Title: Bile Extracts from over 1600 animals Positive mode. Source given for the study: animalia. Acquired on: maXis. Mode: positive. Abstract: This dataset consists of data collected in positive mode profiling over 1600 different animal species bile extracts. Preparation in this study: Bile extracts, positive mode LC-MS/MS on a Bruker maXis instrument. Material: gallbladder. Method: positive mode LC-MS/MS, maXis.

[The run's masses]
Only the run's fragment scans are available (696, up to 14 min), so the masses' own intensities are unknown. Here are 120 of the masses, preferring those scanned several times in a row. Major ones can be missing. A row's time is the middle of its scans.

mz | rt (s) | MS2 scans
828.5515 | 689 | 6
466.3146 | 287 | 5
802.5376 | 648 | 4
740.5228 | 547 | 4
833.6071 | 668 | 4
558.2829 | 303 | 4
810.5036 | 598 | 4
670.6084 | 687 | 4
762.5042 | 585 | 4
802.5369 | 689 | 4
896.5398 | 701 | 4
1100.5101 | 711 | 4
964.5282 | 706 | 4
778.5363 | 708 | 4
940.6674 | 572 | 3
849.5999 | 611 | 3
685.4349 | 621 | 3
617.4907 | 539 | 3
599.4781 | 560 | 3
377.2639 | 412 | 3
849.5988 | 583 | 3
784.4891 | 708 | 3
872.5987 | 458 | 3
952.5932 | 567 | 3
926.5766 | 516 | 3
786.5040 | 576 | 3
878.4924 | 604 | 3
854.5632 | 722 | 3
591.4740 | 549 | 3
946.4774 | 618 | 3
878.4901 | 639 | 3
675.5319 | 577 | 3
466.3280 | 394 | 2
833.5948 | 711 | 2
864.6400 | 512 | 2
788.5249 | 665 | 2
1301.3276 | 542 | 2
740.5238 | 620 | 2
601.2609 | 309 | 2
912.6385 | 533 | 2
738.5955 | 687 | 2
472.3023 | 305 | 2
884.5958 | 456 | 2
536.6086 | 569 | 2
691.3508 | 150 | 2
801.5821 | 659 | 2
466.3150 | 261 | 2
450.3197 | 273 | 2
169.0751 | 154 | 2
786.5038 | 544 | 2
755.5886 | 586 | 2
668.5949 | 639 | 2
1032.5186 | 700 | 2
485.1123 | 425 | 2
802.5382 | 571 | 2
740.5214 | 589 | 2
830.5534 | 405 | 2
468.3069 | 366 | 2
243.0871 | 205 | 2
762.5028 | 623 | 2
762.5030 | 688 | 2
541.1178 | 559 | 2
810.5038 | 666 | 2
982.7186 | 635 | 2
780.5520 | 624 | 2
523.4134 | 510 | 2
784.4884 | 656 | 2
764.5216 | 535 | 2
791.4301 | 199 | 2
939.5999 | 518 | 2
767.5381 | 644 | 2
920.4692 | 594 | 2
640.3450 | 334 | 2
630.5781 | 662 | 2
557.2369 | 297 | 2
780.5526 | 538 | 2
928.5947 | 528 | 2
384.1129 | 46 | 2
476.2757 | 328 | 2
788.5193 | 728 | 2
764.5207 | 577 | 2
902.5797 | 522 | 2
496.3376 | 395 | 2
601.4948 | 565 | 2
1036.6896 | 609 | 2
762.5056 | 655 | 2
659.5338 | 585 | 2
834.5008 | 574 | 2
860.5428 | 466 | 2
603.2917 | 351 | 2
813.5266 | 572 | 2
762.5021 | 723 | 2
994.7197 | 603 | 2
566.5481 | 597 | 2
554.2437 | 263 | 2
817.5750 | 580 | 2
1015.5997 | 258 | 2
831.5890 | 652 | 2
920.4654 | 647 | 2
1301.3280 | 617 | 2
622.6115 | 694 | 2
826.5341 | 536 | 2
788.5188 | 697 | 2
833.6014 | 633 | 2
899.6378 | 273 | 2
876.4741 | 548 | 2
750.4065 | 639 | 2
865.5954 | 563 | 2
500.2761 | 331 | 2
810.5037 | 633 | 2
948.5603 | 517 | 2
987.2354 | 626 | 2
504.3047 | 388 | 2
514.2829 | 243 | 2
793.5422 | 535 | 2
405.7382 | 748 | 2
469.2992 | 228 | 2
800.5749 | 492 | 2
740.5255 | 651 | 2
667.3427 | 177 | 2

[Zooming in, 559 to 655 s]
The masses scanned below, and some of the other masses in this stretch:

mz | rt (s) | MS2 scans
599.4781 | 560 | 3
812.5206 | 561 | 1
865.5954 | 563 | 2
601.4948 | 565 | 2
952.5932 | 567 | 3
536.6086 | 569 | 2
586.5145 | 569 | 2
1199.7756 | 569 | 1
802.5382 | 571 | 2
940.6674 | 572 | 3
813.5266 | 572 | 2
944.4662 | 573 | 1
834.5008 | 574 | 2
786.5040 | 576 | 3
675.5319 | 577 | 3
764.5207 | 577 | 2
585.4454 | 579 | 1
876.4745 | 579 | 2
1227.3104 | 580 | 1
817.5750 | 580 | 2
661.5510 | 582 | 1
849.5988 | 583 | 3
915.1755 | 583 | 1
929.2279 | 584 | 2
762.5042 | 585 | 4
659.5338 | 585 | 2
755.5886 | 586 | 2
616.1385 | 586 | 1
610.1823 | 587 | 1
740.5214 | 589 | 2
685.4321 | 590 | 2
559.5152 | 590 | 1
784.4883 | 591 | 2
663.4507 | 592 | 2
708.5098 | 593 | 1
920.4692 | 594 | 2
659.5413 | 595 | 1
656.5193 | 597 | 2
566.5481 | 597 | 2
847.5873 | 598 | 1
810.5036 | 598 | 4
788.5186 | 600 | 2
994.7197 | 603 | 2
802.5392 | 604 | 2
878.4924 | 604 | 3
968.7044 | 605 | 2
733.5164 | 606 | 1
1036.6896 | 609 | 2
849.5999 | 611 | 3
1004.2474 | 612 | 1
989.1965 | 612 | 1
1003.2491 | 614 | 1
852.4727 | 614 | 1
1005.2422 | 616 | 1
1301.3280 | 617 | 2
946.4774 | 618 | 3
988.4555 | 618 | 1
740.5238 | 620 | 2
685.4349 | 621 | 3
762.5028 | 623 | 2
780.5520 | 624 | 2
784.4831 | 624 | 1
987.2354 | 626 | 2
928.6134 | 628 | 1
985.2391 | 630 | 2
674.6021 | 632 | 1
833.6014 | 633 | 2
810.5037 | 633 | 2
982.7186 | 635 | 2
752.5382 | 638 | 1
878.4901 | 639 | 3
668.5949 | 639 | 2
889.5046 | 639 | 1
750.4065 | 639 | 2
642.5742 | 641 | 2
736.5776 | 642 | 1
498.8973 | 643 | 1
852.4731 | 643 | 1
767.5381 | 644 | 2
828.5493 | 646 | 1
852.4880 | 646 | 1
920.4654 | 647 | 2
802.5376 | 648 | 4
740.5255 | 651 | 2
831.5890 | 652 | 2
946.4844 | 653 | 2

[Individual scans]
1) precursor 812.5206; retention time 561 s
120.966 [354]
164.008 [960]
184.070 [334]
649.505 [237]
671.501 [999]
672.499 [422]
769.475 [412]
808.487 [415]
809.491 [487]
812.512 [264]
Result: Composition C45H76NNaO8P+; not identified further. Estimated probability 0.94. Likely class: Glycerophospholipids.
Peak formulas, by exact mass:
- 812.512 precursor
- 769.475 C43H71NaO8P+ (C2H5N lost)
- 164.008 C2H8NNaO4P+

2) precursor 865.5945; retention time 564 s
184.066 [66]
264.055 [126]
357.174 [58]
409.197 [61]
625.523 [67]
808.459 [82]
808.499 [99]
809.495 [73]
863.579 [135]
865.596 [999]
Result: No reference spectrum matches. Formula: undetermined.

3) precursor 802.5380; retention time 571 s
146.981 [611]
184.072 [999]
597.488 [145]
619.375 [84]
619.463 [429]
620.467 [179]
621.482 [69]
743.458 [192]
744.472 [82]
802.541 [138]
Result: Composition C44H78NNaO8P+; not identified further. Estimated probability 0.94. Likely class: Glycerophospholipids.
Peak formulas, by exact mass:
- 802.541 precursor
- 743.458 C41H69NaO8P+ (C3H9N lost)
- 146.981 C2H5NaO4P+

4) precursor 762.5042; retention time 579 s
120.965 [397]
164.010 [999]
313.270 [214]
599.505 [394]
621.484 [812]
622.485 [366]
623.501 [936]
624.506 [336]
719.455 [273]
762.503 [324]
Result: Composition C41H74NNaO8P+; not identified further. Estimated probability 0.92. Likely class: Glycerophospholipids.
Peak formulas, by exact mass:
- 762.503 precursor
- 719.455 C39H69NaO8P+ (C2H5N lost)
- 313.270 C19H37O3+

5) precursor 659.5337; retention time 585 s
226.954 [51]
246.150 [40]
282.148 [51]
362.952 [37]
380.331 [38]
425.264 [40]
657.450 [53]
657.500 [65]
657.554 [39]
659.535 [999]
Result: Best ion formula, uncertain: C40H76KO4+. Another ion of the same compound would help confirm this.

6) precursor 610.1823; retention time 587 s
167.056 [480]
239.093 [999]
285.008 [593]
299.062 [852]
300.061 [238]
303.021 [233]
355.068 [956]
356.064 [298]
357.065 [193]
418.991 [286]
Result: Reads as siloxane background ion. A better scan would help confirm this. Estimated probability 0.93.

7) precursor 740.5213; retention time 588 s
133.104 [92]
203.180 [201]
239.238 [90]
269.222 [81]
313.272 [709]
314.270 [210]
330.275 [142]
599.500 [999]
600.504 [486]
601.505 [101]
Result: Composition C41H75NO8P+; not identified further. Estimated probability 1.00. Likely class: Glycerophospholipids.
Peak formulas, by exact mass:
- 599.500 C39H67O4+
- 314.270 C18H36NO3+
- 313.272 C19H37O3+
- 239.238 C16H31O+
- 203.180 C15H23+

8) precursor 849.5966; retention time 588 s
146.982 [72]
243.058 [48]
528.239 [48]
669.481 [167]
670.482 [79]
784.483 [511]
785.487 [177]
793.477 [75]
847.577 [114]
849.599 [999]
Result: Best ion formula, uncertain: C46H87N2NaO8P+. Another ion of the same compound would help confirm this.

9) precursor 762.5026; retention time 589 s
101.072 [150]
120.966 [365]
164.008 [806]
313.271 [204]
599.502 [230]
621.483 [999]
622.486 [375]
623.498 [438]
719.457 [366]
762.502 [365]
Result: Best ion formula, uncertain: C43H73NO8P+. A better scan would help confirm this.

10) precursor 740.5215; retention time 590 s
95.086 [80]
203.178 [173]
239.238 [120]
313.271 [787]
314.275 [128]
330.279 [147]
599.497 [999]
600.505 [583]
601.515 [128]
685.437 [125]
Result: Composition C41H75NO8P+; not identified further. Estimated probability 1.00. Likely class: Glycerophospholipids.
Peak formulas, by exact mass:
- 600.505 C35H71NO4P+
- 330.279 C22H36NO+
- 313.271 C19H37O3+
- 239.238 C16H31O+
- 203.178 C15H23+
- 95.086 C7H11+

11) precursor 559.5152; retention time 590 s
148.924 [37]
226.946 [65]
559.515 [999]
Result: Reads as inorganic or metal-containing ion. A better scan would help confirm this. Estimated probability 0.78.

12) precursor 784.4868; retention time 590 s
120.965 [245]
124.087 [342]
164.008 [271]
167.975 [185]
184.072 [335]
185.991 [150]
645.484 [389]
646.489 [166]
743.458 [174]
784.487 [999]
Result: Best ion formula, uncertain: C43H72NNaO8P+. Estimated probability 0.58.
Peak formulas, by exact mass:
- 784.487 precursor
- 185.991 C4H6NNaO4P+
- 164.008 C2H8NNaO4P+

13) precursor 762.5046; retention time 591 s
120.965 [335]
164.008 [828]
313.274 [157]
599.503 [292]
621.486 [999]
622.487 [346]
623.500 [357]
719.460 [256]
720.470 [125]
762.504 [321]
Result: Composition C41H74NNaO8P+; not identified further. Estimated probability 0.94. Likely class: Glycerophospholipids.
Peak formulas, by exact mass:
- 762.504 precursor
- 719.460 C39H69NaO8P+ (C2H5N lost)
- 313.274 C19H37O3+

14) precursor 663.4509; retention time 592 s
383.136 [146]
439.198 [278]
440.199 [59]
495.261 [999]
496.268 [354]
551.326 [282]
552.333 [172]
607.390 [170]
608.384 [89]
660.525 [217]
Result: [M+H]+ of C42H63O4P, probably Tris(2,4-di-tert-butylphenyl)phosphate, CC(C)(C)c1ccc(OP(=O)(Oc2ccc(C(C)(C)C)cc2C(C)(C)C)Oc2ccc(C(C)(C)C)cc2C(C)(C)C)c(C(C)(C)C)c1. Estimated probability 0.81. Likely class: Organic phosphoric acids and derivatives.
Peak formulas, by exact mass:
- 607.390 C38H56O4P+ (C4H8 lost)
- 551.326 C34H48O4P+
- 495.261 C30H40O4P+
- 439.198 C26H32O4P+
- 383.136 C22H24O4P+
Candidates for C42H63O4P [M+H]+, with the chance of each:
- Tris(2,4-di-tert-butylphenyl)phosphate, CC(C)(C)c1ccc(OP(=O)(Oc2ccc(C(C)(C)C)cc2C(C)(C)C)Oc2ccc(C(C)(C)C)cc2C(C)(C)C)c(C(C)(C)C)c1 0.81
- none of these 0.19

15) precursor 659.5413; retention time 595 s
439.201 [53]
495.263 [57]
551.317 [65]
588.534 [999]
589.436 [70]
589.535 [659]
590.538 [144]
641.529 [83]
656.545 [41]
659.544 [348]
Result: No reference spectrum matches. Candidate ion formulas, none certain: C37H76N2O5P+ 0.12; C37H75N2O5S+ 0.11.

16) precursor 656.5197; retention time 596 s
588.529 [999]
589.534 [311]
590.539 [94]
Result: Reads as inorganic or metal-containing ion. Estimated probability 0.80.

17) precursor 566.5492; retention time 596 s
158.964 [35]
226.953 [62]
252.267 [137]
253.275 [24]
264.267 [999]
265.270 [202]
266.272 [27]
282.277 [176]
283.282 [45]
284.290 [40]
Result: The fragments point to ceramide: Cer 18:1;O2/18:0, C36H71NO3, [M+H]+.
Peak formulas, by exact mass:
- 282.277 C18H36NO+
- 264.267 C18H34N+
- 252.267 C17H34N+

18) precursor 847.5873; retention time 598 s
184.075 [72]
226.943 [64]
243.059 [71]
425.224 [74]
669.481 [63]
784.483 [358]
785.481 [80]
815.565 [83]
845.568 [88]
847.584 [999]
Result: Best ion formula, uncertain: C46H85N2NaO8P+. Another ion of the same compound would help confirm this.

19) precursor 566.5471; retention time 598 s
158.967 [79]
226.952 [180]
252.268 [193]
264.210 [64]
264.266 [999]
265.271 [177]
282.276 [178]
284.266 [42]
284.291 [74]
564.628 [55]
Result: Lipid: Cer 18:1;O2/18:0 (C36H71NO3, [M+H]+). Double-bond positions are not determined.
Peak formulas, by exact mass:
- 284.291 C18H38NO+
- 282.276 C18H36NO+
- 264.266 C18H34N+
- 252.268 C17H34N+

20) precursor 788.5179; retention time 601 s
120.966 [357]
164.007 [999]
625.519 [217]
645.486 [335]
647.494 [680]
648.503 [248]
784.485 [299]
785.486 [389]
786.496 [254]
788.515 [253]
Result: Best ion formula, uncertain: C43H76NNaO8P+. Estimated probability 0.87. Likely class: Glycerophospholipids.
Peak formulas, by exact mass:
- 788.515 precursor
- 164.007 C2H8NNaO4P+

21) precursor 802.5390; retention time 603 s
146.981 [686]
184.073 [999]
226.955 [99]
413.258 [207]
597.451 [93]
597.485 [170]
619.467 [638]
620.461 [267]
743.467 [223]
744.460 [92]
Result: Composition C44H78NNaO8P+; not identified further. Estimated probability 0.94. Likely class: Glycerophospholipids.
Peak formulas, by exact mass:
- 744.460 C40H68NNaO8P+ (C4H10 lost)
- 743.467 C41H69NaO8P+ (C3H9N lost)
- 146.981 C2H5NaO4P+

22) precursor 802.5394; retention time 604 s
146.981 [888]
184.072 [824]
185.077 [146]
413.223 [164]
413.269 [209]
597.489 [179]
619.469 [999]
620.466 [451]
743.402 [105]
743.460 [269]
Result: Ion C44H78NNaO8P+, likely [M+Na]+ of C44H78NO8P; structure open. Estimated probability 0.88. Likely class: Glycerophospholipids.
Peak formulas, by exact mass:
- 743.460 C41H69NaO8P+ (C3H9N lost)
- 146.981 C2H5NaO4P+

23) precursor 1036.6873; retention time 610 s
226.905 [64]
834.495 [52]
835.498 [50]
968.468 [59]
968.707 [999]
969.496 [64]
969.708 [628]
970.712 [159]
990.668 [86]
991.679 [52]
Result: Best ion formula, uncertain: C53H94N7O13+. Estimated probability 0.56.

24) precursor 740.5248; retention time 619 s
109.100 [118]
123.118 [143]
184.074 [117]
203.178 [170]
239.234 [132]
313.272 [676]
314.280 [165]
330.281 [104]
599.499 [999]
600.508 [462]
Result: Composition C41H75NO8P+; not identified further. Estimated probability 1.00. Likely class: Glycerophospholipids.
Peak formulas, by exact mass:
- 600.508 C35H71NO4P+
- 599.499 C39H67O4+
- 330.281 C22H36NO+
- 313.272 C19H37O3+
- 239.234 C16H31O+
- 203.178 C15H23+
- 123.118 C9H15+
- 109.100 C8H13+

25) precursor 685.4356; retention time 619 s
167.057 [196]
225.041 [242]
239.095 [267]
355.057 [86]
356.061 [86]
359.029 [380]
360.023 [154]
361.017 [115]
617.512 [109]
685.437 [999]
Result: Reads as siloxane background ion. A better scan would help confirm this. Estimated probability 0.93.

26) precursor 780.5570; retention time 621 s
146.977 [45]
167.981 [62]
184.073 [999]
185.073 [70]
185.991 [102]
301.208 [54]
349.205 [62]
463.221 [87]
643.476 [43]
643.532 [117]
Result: A weak lead: PC 36:5, C44H78NO8P, [M+H]+. Estimated probability 0.56.
Peak formulas, by exact mass:
- 643.532 C41H71O5+

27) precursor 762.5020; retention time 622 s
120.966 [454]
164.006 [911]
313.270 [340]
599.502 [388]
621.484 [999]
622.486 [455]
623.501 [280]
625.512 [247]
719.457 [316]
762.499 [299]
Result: Composition C41H74NNaO8P+; not identified further. Estimated probability 0.96. Likely class: Glycerophospholipids. Another ion of the same compound would help confirm this.
Peak formulas, by exact mass:
- 762.499 precursor
- 719.457 C39H69NaO8P+ (C2H5N lost)
- 313.270 C19H37O3+
- 164.006 C2H8NNaO4P+

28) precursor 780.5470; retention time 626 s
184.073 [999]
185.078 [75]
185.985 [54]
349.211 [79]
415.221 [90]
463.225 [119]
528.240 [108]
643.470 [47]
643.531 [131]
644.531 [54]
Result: Ion C44H79NO8P+, likely [M+H]+ of C44H78NO8P; structure open. Estimated probability 0.76. Likely class: Glycerophospholipids.
Peak formulas, by exact mass:
- 644.531 C37H75NO5P+
- 643.531 C41H71O5+
- 349.211 C17H34O5P+

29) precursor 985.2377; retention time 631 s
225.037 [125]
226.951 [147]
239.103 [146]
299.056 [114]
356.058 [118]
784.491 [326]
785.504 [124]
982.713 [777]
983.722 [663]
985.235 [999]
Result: Reads as siloxane background ion. A better scan would help confirm this. Estimated probability 0.93.

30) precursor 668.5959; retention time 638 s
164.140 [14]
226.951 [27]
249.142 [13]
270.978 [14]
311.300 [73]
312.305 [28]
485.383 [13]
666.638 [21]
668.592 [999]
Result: Best ion formula, uncertain: C44H78NO3+. A better scan would help confirm this.

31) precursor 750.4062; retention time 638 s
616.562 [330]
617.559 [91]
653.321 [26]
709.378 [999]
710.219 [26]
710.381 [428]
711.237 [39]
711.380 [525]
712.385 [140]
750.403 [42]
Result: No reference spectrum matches. Candidate ion formulas, none certain: C39H60NO13+ 0.12.

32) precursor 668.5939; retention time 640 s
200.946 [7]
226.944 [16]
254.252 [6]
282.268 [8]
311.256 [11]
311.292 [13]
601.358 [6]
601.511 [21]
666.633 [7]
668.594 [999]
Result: Best ion formula, uncertain: C44H78NO3+. A better scan would help confirm this.

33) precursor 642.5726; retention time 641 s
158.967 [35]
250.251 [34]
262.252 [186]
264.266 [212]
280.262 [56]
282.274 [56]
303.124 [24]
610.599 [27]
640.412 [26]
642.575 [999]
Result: A weak lead: Cer 42:5;O2, C42H75NO3, [M+H]+. A better scan would help confirm this. Estimated probability 0.62.
Peak formulas, by exact mass:
- 642.575 precursor
- 280.262 C18H34NO+
- 264.266 C18H34N+
- 262.252 C18H32N+
- 250.251 C17H32N+

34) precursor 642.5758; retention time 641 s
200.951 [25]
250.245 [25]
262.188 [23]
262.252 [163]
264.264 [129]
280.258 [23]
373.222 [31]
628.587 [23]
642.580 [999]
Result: Best ion formula, uncertain: C42H76NO3+. A better scan would help confirm this.

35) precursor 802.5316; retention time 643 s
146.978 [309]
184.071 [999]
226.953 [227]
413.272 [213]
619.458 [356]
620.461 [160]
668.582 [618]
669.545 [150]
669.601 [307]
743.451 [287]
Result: Best ion formula, uncertain: C46H77NO8P+.

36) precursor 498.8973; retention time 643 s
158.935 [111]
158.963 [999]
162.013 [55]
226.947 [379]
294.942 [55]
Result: Reads as salt cluster ion. A better scan would help confirm this. Estimated probability 0.73.

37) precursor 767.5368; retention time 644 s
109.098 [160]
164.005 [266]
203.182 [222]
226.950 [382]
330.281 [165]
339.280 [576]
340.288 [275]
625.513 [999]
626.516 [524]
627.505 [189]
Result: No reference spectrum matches. Formula: undetermined. Mass differences fit C2H8NO4P to 626.516.

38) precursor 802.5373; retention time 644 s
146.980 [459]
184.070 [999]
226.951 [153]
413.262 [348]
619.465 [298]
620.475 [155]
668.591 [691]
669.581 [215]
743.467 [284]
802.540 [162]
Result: Ion C46H77NO8P+, likely [M+H]+ of C46H76NO8P; structure open. Estimated probability 0.79. Likely class: Glycerophospholipids.
Peak formulas, by exact mass:
- 802.540 precursor
- 743.467 C43H68O8P+ (C3H9N lost)
- 669.581 C44H77O4+

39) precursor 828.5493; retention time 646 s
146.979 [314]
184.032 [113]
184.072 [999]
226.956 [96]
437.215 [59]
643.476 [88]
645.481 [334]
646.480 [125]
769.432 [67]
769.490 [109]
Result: Best ion formula, uncertain: C46H80NNaO8P+. Estimated probability 0.85. Likely class: Glycerophospholipids.

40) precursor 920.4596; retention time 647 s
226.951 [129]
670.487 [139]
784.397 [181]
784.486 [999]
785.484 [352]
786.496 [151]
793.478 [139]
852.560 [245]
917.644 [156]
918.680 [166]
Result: [M+Na]+ of C45H71NO17; best candidate, uncertain: midecamycin acetate, CCC(=O)OC1CC(=O)OC(C)CC=CC=CC(OC(C)=O)C(C)CC(CC=O)C(OC2OC(C)C(OC3CC(C)(OC(C)=O)C(OC(=O)CC)C(C)O3)C(N(C)C)C2O)C1OC. Estimated probability 0.58.
Peak formulas, by exact mass:
- 785.484 C43H70NaO11+
Candidates for C45H71NO17 [M+Na]+, with the chance of each:
- midecamycin acetate, CCC(=O)OC1CC(=O)OC(C)CC=CC=CC(OC(C)=O)C(C)CC(CC=O)C(OC2OC(C)C(OC3CC(C)(OC(C)=O)C(OC(=O)CC)C(C)O3)C(N(C)C)C2O)C1OC 0.58
- none of these 0.42

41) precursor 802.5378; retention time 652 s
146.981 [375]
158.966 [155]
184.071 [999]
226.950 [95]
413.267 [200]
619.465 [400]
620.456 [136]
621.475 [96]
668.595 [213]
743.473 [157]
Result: Ion C46H77NO8P+, likely [M+H-H2O]+ of C46H78NO9P; structure open. Estimated probability 0.76. Likely class: Glycerophospholipids.

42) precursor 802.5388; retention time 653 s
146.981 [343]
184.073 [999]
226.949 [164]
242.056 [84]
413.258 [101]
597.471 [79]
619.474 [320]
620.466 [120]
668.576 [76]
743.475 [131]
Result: Ion C46H77NO8P+, likely [M+H-H2O]+ of C46H78NO9P; structure open. Estimated probability 0.76. Likely class: Glycerophospholipids.
Peak formulas, by exact mass:
- 242.056 C10H13NO4P+

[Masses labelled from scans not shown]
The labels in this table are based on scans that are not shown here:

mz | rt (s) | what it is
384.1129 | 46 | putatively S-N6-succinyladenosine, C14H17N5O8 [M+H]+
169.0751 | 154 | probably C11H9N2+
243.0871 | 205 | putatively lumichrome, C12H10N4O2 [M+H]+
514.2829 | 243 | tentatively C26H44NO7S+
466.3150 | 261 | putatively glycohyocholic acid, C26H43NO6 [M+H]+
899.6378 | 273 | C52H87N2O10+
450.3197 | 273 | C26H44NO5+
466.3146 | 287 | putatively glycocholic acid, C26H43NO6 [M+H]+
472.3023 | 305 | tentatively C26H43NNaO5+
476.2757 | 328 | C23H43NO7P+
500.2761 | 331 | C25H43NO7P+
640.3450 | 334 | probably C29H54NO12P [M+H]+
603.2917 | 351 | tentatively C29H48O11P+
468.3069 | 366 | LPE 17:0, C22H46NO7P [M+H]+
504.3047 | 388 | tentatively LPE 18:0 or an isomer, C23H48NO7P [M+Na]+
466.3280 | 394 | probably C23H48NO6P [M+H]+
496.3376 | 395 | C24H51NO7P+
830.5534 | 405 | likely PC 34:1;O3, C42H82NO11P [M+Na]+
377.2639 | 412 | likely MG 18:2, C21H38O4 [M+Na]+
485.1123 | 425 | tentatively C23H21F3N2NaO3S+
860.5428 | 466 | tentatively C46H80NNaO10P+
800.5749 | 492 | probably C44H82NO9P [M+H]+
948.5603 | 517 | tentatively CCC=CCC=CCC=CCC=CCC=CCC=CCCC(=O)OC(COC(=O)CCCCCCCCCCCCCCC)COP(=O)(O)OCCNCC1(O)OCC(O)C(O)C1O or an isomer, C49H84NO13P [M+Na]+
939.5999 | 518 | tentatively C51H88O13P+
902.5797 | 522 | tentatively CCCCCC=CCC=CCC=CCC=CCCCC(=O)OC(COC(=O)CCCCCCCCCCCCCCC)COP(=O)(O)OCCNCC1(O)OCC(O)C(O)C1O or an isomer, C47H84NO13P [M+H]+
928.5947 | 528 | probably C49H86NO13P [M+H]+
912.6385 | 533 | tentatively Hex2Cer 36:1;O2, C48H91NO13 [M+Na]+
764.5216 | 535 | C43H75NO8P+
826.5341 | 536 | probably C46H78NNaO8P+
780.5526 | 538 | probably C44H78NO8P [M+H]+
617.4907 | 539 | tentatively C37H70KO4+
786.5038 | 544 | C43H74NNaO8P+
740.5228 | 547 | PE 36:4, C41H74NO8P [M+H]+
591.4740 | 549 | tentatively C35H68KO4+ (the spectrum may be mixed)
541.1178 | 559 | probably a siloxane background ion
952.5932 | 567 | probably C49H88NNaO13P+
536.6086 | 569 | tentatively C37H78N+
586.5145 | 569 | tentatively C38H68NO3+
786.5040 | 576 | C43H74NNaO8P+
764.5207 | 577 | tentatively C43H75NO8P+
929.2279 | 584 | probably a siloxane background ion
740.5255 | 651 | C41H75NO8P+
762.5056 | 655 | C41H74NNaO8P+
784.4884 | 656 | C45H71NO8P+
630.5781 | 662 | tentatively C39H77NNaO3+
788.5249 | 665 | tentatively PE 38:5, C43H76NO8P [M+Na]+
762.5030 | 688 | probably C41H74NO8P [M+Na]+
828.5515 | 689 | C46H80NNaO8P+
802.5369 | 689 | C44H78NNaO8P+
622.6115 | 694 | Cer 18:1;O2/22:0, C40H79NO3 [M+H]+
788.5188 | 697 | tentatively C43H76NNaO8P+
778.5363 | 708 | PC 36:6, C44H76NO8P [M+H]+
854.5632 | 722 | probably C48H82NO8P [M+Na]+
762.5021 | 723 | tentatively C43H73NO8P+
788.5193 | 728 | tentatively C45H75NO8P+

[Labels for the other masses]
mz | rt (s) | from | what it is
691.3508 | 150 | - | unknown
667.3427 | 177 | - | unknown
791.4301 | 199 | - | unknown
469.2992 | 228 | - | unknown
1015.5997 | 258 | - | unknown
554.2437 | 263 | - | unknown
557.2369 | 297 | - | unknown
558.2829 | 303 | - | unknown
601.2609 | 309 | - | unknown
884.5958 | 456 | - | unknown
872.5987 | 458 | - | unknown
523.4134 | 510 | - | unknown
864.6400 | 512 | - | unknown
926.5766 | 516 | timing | probably [M+H]+ of the molecule that gives 948.5603 (C49H84NO13P)
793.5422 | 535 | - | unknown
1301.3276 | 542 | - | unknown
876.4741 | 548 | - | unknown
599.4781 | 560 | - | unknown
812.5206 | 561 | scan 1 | C45H76NNaO8P+
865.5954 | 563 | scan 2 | unknown
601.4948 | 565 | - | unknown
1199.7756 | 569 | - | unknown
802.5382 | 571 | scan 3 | C44H78NNaO8P+
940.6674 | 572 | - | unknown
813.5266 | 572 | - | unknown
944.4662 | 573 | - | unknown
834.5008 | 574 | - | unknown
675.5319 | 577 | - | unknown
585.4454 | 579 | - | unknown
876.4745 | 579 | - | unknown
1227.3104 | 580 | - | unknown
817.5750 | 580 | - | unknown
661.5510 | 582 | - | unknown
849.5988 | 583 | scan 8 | tentatively C46H87N2NaO8P+
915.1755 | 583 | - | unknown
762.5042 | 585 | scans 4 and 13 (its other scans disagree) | C41H74NNaO8P+
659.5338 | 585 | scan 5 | tentatively C40H76KO4+
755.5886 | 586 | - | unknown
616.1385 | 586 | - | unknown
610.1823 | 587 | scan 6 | probably a siloxane background ion
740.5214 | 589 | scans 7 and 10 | C41H75NO8P+
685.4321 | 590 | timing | probably [M+Na]+ of the molecule that gives 663.4507 (likely Tris(2,4-di-tert-butylphenyl)phosphate), usually a lab contaminant
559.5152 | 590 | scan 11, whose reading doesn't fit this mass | unknown
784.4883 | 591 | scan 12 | tentatively C43H72NNaO8P+
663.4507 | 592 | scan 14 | likely Tris(2,4-di-tert-butylphenyl)phosphate, C42H63O4P [M+H]+, usually a lab contaminant
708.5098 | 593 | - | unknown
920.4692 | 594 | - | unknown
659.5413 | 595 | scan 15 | unknown
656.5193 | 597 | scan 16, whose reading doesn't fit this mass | unknown
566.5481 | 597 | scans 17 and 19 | Cer 18:1;O2/18:0, C36H71NO3 [M+H]+
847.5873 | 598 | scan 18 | tentatively C46H85N2NaO8P+
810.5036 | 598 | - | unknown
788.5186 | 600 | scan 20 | tentatively C43H76NNaO8P+
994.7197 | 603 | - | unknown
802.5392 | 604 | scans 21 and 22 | probably C44H78NO8P [M+Na]+
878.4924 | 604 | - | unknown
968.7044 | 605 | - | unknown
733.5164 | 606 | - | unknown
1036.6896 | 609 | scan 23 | tentatively C53H94N7O13+
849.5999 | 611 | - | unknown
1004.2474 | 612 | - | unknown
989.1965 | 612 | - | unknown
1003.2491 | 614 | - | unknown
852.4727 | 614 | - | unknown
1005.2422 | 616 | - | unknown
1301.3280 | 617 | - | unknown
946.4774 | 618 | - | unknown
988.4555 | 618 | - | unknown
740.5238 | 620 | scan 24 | C41H75NO8P+
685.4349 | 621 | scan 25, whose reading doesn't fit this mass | unknown
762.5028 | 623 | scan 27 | probably C41H74NNaO8P+
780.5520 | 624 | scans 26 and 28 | tentatively PC 36:5, C44H78NO8P [M+H]+
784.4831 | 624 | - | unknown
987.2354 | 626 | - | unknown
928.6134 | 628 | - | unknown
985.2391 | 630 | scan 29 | probably a siloxane background ion
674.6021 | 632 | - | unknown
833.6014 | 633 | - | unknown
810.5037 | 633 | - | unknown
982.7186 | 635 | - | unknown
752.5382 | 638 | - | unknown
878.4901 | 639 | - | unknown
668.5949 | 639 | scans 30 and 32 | tentatively C44H78NO3+
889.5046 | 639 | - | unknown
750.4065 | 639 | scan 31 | unknown
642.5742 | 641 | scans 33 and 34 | tentatively Cer 42:5;O2, C42H75NO3 [M+H]+
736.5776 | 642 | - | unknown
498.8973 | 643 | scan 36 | probably a salt cluster ion
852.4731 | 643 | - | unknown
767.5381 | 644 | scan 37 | unknown
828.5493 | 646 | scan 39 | tentatively C46H80NNaO8P+
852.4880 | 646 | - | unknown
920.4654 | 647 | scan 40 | tentatively midecamycin acetate, C45H71NO17 [M+Na]+
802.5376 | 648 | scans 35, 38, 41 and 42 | probably C46H76NO8P [M+H]+
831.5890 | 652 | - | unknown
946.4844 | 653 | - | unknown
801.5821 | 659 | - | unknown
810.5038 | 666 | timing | probably [M+2Na-H]+ of the molecule that gives 788.5249 (tentatively PE 38:5)
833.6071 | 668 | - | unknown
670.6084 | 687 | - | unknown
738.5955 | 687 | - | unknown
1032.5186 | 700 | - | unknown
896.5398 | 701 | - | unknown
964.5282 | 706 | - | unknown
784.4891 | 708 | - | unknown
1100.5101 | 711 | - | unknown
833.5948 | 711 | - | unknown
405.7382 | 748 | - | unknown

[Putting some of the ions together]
- At 517 s, 2 masses probably come from one molecule, tentatively CCC=CCC=CCC=CCC=CCC=CCC=CCCC(=O)OC(COC(=O)CCCCCCCCCCCCCCC)COP(=O)(O)OCCNCC1(O)OCC(O)C(O)C1O or an isomer (C49H84NO13P): 948.5603 [M+Na]+ and 926.5766 [M+H]+.
- At 592 s, 2 masses probably come from one molecule, likely Tris(2,4-di-tert-butylphenyl)phosphate (C42H63O4P), usually a lab contaminant: 663.4507 [M+H]+ and 685.4321 [M+Na]+.
- At 665 s, 2 masses probably come from one molecule, tentatively PE 38:5 (C43H76NO8P): 788.5249 [M+Na]+ and 810.5038 [M+2Na-H]+.